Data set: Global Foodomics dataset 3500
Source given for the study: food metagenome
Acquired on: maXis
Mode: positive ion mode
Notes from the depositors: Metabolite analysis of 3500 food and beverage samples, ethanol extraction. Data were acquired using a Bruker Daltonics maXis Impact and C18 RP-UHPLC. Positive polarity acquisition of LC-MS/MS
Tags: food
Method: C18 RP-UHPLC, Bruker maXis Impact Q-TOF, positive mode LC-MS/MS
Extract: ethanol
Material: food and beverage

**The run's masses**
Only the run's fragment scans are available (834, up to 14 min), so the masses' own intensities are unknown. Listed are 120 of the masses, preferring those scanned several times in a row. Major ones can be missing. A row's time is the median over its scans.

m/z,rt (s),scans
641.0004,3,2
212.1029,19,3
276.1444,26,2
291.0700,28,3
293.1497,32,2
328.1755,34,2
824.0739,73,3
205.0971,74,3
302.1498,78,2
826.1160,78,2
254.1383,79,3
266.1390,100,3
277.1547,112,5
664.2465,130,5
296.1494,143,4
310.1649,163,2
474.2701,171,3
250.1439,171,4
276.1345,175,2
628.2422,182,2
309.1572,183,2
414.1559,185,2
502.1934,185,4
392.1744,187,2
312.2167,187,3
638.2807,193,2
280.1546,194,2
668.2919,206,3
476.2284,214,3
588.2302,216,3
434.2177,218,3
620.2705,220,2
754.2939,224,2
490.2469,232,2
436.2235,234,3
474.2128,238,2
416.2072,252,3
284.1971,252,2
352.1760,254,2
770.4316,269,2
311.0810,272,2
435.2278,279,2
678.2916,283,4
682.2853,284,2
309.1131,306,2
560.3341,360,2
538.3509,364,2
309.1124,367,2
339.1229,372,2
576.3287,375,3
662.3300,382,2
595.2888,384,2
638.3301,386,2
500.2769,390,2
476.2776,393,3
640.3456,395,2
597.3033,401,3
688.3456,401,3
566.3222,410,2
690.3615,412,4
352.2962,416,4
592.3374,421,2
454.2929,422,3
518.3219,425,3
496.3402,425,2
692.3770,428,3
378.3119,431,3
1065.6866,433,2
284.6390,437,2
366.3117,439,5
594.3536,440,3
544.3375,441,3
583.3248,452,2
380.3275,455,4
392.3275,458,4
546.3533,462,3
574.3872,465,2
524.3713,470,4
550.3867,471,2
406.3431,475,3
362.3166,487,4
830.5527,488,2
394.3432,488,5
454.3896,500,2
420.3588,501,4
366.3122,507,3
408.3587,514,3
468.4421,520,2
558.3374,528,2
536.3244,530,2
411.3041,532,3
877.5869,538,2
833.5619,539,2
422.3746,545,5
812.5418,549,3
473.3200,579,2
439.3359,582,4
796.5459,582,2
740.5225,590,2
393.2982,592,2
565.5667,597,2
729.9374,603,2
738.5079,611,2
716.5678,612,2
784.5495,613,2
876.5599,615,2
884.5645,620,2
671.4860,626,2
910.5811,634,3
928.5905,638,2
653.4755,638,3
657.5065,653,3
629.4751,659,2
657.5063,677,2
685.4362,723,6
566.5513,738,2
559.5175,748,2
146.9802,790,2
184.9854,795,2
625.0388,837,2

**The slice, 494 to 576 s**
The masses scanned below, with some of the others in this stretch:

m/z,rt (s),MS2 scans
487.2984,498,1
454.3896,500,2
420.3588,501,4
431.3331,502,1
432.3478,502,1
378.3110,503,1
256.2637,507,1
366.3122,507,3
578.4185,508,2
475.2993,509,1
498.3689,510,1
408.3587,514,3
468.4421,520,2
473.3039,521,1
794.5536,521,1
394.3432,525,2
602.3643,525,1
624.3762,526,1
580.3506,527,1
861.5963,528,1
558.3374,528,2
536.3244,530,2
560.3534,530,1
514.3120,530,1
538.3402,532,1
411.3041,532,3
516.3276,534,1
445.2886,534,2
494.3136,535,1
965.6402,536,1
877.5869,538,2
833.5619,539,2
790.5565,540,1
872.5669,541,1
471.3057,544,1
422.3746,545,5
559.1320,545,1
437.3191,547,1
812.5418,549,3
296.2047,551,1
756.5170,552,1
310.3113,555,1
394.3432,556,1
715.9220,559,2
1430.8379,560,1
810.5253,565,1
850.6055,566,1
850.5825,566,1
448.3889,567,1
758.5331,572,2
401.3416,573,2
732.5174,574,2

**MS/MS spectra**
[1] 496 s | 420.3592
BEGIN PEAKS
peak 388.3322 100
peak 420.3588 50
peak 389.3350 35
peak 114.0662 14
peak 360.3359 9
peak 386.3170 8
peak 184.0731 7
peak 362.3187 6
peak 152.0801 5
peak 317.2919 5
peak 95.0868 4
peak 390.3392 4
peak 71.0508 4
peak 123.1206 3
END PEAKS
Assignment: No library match. No confident formula. Precursor loses CH4O to 388.3322. Low-mass fragments fit 114.0662 C4H8N3O+.

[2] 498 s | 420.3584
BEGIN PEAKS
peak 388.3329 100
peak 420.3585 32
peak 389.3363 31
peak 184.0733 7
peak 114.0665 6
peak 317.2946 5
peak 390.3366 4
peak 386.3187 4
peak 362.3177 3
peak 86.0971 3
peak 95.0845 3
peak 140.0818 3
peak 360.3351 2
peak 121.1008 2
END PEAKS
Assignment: Tentative composition C25H46N3O2+.

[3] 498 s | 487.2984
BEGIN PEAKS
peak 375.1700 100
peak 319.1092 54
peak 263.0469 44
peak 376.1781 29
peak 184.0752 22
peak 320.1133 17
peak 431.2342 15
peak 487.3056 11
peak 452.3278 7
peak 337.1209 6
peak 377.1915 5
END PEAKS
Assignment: Tentative composition C29H44O4P+.

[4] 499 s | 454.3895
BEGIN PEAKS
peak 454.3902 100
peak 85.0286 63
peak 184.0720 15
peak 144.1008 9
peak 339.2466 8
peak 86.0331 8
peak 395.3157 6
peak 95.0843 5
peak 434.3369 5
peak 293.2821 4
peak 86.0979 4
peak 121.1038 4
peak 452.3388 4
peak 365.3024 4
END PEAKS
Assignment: CAR 20:1, C27H51NO4, [M+H]+; acylcarnitine by its class-specific fragments.

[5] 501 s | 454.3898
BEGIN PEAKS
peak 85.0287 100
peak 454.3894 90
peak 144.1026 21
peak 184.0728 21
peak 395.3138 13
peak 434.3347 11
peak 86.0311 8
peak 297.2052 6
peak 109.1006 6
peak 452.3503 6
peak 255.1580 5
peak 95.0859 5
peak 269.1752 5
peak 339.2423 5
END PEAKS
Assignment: CAR 20:1, C27H51NO4, [M+H]+; acylcarnitine by its class-specific fragments.

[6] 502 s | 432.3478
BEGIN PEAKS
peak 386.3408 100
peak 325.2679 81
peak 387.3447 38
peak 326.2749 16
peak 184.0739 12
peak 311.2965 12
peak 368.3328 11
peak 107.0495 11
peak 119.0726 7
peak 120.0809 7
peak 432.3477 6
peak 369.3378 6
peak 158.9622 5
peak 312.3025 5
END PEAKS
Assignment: Tentative composition C27H46NO3+.

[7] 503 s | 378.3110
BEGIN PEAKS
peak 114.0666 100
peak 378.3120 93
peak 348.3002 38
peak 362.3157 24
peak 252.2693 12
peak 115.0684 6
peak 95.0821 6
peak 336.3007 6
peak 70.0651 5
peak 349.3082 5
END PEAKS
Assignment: Tentative composition C22H40N3O2+.

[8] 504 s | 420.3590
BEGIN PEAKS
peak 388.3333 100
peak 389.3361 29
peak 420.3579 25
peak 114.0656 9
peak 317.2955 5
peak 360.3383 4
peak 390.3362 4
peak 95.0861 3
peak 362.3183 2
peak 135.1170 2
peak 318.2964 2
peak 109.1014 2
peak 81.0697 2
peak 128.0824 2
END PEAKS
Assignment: Tentative composition C25H46N3O2+.

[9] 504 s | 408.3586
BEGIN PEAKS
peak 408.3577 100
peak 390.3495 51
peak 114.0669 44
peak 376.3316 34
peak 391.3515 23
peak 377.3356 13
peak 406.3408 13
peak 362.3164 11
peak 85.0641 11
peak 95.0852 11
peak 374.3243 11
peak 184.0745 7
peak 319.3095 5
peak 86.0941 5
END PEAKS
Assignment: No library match. No confident formula. Precursor loses CH4O to 376.3316, C2H6O to 362.3164. Low-mass fragments fit 95.0852 C7H11+.

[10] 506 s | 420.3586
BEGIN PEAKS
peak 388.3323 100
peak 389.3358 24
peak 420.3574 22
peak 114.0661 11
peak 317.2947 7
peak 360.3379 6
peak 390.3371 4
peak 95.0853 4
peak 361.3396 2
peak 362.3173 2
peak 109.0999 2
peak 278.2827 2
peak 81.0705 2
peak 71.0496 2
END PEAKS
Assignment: Tentative composition C25H46N3O2+.

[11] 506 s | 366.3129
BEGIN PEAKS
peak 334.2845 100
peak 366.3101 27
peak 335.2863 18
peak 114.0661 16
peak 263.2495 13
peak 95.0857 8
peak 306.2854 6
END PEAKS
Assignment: Tentative composition C21H40N3O2+.

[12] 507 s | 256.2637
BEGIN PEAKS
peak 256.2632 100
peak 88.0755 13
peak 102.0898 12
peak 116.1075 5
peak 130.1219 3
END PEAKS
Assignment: Likely Palmitamide, CCCCCCCCCCCCCCCC(N)=O or a close isomer (C16H33NO, [M+H]+). Class: Fatty Acyls.

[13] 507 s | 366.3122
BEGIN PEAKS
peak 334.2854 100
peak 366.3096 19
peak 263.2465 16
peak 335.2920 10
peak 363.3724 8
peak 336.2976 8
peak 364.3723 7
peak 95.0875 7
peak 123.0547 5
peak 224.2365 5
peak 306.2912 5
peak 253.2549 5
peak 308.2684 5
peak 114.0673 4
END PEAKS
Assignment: Tentative composition C21H40N3O2+.

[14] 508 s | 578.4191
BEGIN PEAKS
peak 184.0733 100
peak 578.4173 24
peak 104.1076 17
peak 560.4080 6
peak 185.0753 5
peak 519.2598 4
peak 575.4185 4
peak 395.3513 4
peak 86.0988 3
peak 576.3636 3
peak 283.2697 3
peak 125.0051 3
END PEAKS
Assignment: lysophosphatidylcholine; LPC 22:1; C30H60NO7P; [M+H]+.

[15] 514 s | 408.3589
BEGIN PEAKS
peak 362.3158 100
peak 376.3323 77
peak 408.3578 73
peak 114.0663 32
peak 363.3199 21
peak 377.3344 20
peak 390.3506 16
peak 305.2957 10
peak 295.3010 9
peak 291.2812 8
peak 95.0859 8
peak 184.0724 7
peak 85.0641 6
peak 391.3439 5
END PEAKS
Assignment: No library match. Tentative formulas, best first: C24H46N3O2+, score 0.90. Top candidate: [M+H]+ of C24H45N3O2. Precursor loses CH4O to 376.3323, C2H6O to 362.3158. Low-mass fragments fit 114.0663 C4H8N3O+, 95.0859 C7H11+.

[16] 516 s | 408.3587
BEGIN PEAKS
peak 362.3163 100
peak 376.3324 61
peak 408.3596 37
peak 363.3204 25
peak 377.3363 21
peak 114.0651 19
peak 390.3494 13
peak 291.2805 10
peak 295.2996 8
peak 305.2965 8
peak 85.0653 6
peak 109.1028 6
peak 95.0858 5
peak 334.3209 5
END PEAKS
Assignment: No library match. Tentative formulas, best first: C24H46N3O2+, score 0.59. Top candidate: [M+H]+ of C24H45N3O2. Precursor loses CH4O to 376.3324, C2H6O to 362.3163. Low-mass fragments fit 95.0858 C7H11+, 85.0653 C5H9O+.

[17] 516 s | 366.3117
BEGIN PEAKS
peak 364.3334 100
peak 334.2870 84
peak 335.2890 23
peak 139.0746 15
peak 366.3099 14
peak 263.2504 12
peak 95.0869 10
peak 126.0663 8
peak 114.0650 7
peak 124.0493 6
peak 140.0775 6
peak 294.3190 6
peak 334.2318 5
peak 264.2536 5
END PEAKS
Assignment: Tentative composition C21H40N3O2+. A better scan would help confirm this.

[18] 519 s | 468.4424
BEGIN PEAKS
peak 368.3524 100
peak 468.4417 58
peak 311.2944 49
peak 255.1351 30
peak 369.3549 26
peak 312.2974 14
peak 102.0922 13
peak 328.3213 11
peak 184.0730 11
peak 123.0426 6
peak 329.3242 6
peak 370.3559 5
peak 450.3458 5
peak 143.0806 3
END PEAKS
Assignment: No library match. Tentative formulas, best first: C29H58NO3+, score 0.21.

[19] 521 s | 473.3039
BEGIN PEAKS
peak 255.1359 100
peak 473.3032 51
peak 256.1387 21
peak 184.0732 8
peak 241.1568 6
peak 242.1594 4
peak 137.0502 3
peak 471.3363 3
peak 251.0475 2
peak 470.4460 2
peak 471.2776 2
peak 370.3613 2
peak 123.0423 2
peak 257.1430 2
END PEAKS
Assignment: Tentative composition C30H42NaO3+.

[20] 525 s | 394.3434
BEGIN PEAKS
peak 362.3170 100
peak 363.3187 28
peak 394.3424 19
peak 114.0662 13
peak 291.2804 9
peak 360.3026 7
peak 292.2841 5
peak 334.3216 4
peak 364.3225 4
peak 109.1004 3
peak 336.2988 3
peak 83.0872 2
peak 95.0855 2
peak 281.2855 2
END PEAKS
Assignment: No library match. Tentative formulas, best first: C23H44N3O2+, score 0.14. Precursor loses CH4O to 362.3170. Low-mass fragments fit 114.0662 C4H8N3O+.

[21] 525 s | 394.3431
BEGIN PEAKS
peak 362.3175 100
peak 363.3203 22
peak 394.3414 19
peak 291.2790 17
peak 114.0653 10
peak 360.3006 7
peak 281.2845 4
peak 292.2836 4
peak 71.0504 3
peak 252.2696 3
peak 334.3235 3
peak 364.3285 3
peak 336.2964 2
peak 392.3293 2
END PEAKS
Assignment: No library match. Tentative formulas, best first: C23H44N3O2+, score 0.36. Precursor loses CH4O to 362.3175.

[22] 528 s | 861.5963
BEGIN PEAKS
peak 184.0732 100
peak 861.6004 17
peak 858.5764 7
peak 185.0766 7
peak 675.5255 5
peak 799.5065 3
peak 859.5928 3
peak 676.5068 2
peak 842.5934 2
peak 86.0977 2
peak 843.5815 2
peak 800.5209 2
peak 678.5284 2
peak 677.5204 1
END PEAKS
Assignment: Tentative composition C45H86N2O11P+.

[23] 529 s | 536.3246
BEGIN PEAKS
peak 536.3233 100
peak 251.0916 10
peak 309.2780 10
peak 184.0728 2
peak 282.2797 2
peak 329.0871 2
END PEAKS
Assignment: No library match. Tentative formulas, best first: C26H50NO8S+, score 0.46.

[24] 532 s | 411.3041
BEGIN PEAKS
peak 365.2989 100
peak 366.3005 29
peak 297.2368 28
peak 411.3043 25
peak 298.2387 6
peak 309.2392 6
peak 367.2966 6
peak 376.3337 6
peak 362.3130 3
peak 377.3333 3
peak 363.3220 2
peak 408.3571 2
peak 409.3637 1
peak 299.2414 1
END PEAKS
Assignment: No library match. Tentative formulas, best first: C23H43N2O2S+, score 0.09. Precursor loses CH2O2 to 365.2989.

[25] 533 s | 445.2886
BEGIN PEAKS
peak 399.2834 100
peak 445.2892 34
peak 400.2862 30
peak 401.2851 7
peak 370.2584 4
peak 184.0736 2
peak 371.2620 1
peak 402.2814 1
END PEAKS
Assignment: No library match. Tentative formulas, best first: C20H42N2NaO7+, score 0.10. Precursor loses CH2O2 to 399.2834.

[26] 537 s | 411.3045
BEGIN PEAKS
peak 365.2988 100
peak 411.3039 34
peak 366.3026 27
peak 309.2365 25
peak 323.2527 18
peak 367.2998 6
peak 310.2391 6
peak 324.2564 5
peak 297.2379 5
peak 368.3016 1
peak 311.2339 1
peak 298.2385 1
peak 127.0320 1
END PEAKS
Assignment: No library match. Tentative formulas, best first: C23H43N2O2S+, score 0.19. Precursor loses CH2O2 to 365.2988.

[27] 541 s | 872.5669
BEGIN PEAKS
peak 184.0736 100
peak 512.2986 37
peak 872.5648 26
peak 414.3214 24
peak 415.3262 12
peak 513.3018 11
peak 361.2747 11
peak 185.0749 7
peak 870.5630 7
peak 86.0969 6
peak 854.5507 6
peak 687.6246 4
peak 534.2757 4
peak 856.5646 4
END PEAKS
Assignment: Tentative composition C46H83NO12P+.

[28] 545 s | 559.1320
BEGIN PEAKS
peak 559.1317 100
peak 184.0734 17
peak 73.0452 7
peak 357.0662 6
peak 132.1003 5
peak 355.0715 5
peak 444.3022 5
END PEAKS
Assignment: Likely siloxane background ion. A better scan would help confirm this.

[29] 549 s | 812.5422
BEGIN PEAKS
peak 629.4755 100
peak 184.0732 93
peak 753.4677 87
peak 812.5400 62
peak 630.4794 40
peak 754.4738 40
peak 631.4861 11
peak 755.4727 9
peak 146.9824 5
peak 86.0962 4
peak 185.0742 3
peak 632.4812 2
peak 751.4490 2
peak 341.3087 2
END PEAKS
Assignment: Tentative composition C42H80NNaO10P+. Class: Glycerophospholipids.

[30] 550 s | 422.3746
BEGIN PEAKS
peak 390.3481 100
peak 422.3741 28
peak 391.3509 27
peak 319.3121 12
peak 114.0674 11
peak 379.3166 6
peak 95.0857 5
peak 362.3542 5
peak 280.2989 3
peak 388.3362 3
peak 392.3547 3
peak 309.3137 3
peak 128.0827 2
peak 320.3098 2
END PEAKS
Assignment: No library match. Tentative formulas, best first: C25H48N3O2+, score 0.21. Precursor loses CH4O to 390.3481. Low-mass fragments fit 95.0857 C7H11+.

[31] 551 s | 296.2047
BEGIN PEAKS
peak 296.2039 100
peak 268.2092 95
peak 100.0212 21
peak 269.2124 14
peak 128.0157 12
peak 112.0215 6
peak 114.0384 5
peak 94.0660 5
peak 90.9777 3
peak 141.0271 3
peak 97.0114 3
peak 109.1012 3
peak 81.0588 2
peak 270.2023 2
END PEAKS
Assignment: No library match. Tentative formulas, best first: C17H30NOS+, score 0.47. Precursor loses CO to 268.2092.

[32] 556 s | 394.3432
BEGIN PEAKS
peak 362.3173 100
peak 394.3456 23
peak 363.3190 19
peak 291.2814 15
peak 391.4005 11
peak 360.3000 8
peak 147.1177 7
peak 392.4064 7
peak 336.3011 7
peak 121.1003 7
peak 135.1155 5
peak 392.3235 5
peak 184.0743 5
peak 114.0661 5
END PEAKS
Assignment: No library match. Tentative formulas, best first: C23H44N3O2+, score 0.11. Precursor loses CH4O to 362.3173.

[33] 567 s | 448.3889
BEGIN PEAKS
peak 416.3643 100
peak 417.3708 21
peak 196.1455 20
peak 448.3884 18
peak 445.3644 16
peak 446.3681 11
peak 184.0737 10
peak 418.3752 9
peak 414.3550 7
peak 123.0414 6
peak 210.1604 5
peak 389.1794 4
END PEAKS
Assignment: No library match. Tentative formulas, best first: C27H50N3O2+, score 0.09.

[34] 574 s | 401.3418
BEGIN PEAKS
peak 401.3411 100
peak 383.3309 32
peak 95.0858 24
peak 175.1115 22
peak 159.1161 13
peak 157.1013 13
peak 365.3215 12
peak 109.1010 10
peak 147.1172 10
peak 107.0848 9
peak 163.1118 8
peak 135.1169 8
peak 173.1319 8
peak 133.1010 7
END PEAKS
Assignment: Likely formula C27H44O2 ([M+H]+, ion C27H45O2+). Class: Steroids and steroid derivatives.

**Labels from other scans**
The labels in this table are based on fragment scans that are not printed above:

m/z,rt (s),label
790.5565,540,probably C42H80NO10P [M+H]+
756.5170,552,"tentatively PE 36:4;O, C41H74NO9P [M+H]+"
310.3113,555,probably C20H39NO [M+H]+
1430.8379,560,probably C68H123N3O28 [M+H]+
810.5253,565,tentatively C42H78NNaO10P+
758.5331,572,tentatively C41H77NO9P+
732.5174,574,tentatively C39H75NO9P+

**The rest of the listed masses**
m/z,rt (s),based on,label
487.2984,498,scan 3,tentatively C29H44O4P+
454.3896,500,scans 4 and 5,"CAR 20:1, C27H51NO4 [M+H]+"
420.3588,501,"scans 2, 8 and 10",tentatively C25H46N3O2+
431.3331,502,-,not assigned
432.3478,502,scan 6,tentatively C27H46NO3+
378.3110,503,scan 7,tentatively C22H40N3O2+
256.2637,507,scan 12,"likely Palmitamide or an isomer, C16H33NO [M+H]+, usually a lab contaminant"
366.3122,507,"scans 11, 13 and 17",tentatively C21H40N3O2+
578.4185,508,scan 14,"LPC 22:1, C30H60NO7P [M+H]+"
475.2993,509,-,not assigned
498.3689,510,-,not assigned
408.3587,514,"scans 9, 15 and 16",not assigned
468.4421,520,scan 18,not assigned
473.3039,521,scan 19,tentatively C30H42NaO3+
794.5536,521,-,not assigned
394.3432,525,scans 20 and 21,not assigned
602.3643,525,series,"likely a PEG-type polymer or detergent, one of a series with steps of C2H4O"
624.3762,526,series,"likely a PEG-type polymer or detergent, one of a series with steps of C2H4O"
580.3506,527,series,"likely a PEG-type polymer or detergent, one of a series with steps of C2H4O"
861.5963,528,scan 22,tentatively C45H86N2O11P+
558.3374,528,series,"likely a PEG-type polymer or detergent, one of a series with steps of C2H4O"
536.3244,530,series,"likely a PEG-type polymer or detergent, one of a series with steps of C2H4O"
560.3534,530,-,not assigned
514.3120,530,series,"likely a PEG-type polymer or detergent, one of a series with steps of C2H4O"
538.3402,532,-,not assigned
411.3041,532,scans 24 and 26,not assigned
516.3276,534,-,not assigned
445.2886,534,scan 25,not assigned
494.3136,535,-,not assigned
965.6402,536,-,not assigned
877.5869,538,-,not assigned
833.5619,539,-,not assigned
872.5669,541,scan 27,tentatively C46H83NO12P+
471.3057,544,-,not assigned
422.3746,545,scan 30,not assigned
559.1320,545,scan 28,probably a siloxane background ion
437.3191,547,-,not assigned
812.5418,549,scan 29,tentatively C42H80NNaO10P+
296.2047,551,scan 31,not assigned
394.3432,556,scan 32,not assigned
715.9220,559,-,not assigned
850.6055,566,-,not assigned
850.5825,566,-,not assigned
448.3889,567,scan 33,not assigned
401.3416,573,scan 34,probably C27H44O2 [M+H]+